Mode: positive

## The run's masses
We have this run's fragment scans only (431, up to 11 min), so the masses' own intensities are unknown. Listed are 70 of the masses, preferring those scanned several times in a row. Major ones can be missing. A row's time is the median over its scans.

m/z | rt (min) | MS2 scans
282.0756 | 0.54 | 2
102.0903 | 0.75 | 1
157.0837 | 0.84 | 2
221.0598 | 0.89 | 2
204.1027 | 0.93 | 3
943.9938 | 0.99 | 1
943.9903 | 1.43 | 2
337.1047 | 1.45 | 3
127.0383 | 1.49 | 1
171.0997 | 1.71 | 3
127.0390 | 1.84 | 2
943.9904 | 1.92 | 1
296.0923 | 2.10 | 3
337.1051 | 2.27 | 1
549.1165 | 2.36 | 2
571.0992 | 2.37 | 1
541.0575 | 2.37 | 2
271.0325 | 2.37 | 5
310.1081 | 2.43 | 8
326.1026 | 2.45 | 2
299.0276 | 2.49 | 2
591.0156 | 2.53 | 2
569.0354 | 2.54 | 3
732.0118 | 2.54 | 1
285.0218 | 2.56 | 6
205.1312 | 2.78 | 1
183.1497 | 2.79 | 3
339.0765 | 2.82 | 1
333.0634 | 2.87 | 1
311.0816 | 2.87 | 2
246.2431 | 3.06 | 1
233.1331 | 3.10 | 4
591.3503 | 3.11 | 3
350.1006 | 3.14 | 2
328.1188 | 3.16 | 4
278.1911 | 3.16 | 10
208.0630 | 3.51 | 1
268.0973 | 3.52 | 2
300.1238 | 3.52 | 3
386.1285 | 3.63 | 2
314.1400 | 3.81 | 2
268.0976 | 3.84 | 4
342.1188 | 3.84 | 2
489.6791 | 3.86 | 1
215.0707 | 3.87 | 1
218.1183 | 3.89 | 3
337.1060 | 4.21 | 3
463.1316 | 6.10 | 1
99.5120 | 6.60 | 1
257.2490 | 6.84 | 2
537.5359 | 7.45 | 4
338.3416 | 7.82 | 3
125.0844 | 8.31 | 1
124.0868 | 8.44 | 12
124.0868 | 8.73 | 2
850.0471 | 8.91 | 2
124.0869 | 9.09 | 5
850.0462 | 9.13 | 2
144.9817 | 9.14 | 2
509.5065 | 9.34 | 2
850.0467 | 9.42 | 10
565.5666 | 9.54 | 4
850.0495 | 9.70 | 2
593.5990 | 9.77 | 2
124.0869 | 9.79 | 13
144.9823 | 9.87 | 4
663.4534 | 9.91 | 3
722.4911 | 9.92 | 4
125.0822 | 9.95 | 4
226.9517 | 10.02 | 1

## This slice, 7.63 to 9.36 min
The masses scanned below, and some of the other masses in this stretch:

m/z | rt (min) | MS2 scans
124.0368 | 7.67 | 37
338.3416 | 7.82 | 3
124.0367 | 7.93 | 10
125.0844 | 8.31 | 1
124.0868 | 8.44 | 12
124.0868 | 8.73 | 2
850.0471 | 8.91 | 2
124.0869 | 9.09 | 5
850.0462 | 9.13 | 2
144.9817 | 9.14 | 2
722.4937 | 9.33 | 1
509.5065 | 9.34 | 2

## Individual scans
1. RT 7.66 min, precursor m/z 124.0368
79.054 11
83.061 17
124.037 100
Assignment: Ion formula probably C4H7NNaO2+. This scan alone may not settle the call.

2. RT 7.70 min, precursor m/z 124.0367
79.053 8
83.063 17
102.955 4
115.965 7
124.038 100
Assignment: Ion formula probably C4H7NNaO2+. This scan alone may not settle the call.

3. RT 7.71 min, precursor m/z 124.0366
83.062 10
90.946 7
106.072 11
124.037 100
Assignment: Ion formula probably C4H7NNaO2+. This scan alone may not settle the call.

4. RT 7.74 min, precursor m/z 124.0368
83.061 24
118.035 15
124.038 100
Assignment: Ion formula probably C4H7NNaO2+. This scan alone may not settle the call.

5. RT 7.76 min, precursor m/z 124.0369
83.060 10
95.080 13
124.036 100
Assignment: Ion formula probably C4H7NNaO2+. This scan alone may not settle the call.

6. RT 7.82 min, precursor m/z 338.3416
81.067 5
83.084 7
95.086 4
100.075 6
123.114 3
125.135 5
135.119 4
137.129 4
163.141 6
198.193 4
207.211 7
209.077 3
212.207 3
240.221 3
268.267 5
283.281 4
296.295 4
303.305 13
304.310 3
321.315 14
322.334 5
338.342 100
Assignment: The ion is C22H44NO+.

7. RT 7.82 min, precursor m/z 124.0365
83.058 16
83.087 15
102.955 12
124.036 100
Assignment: Ion formula probably C4H7NNaO2+. This scan alone may not settle the call.

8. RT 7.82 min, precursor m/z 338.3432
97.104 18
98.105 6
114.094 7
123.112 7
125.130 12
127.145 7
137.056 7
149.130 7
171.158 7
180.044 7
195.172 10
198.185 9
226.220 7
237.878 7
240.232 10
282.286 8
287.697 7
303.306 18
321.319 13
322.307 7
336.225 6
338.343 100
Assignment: Ion formula probably C22H44NO+.

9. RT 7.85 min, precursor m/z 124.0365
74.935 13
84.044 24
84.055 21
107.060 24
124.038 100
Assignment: Ion formula probably C4H7NNaO2+.

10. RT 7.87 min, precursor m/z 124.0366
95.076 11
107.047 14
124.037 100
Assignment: Ion formula probably C4H7NNaO2+. This scan alone may not settle the call.

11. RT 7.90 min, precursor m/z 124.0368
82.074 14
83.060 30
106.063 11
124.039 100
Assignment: Ion formula probably C4H7NNaO2+. This scan alone may not settle the call.

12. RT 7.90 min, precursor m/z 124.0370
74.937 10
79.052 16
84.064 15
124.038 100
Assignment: Ion formula probably C4H7NNaO2+. This scan alone may not settle the call.

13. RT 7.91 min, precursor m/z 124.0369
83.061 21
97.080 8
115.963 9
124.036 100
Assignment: Ion formula probably C4H7NNaO2+. This scan alone may not settle the call.

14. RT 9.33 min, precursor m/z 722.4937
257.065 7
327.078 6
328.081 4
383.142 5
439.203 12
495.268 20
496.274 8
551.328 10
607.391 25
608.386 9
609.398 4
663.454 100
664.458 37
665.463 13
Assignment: Ion formula probably C44H69NO5P+. Estimated probability 0.58.
Peak formulas, by exact mass: 327.078: C18H16O4P+; 439.203: C26H32O4P+; 495.268: C30H40O4P+; 551.328: C34H48O4P+ (C10H21NO lost); 607.391: C38H56O4P+ (C6H13NO lost); 608.386: C37H55NO4P+ (C7H14O lost); 663.454: C42H64O4P+ (C2H5NO lost)

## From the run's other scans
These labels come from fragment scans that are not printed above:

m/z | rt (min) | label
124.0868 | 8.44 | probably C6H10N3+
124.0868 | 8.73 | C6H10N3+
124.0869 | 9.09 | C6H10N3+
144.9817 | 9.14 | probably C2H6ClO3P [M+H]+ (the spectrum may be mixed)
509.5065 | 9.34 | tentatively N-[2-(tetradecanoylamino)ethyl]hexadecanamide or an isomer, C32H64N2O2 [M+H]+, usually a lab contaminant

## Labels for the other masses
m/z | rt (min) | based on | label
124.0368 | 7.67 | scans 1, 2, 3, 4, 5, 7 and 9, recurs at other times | tentatively C4H7NNaO2+ (perhaps background, or a peak's tail)
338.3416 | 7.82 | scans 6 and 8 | probably C22H44NO+
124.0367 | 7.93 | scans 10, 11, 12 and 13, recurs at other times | tentatively C4H7NNaO2+ (perhaps background, or a peak's tail)
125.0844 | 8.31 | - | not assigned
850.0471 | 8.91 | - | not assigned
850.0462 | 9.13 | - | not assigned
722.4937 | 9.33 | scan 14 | tentatively C44H69NO5P+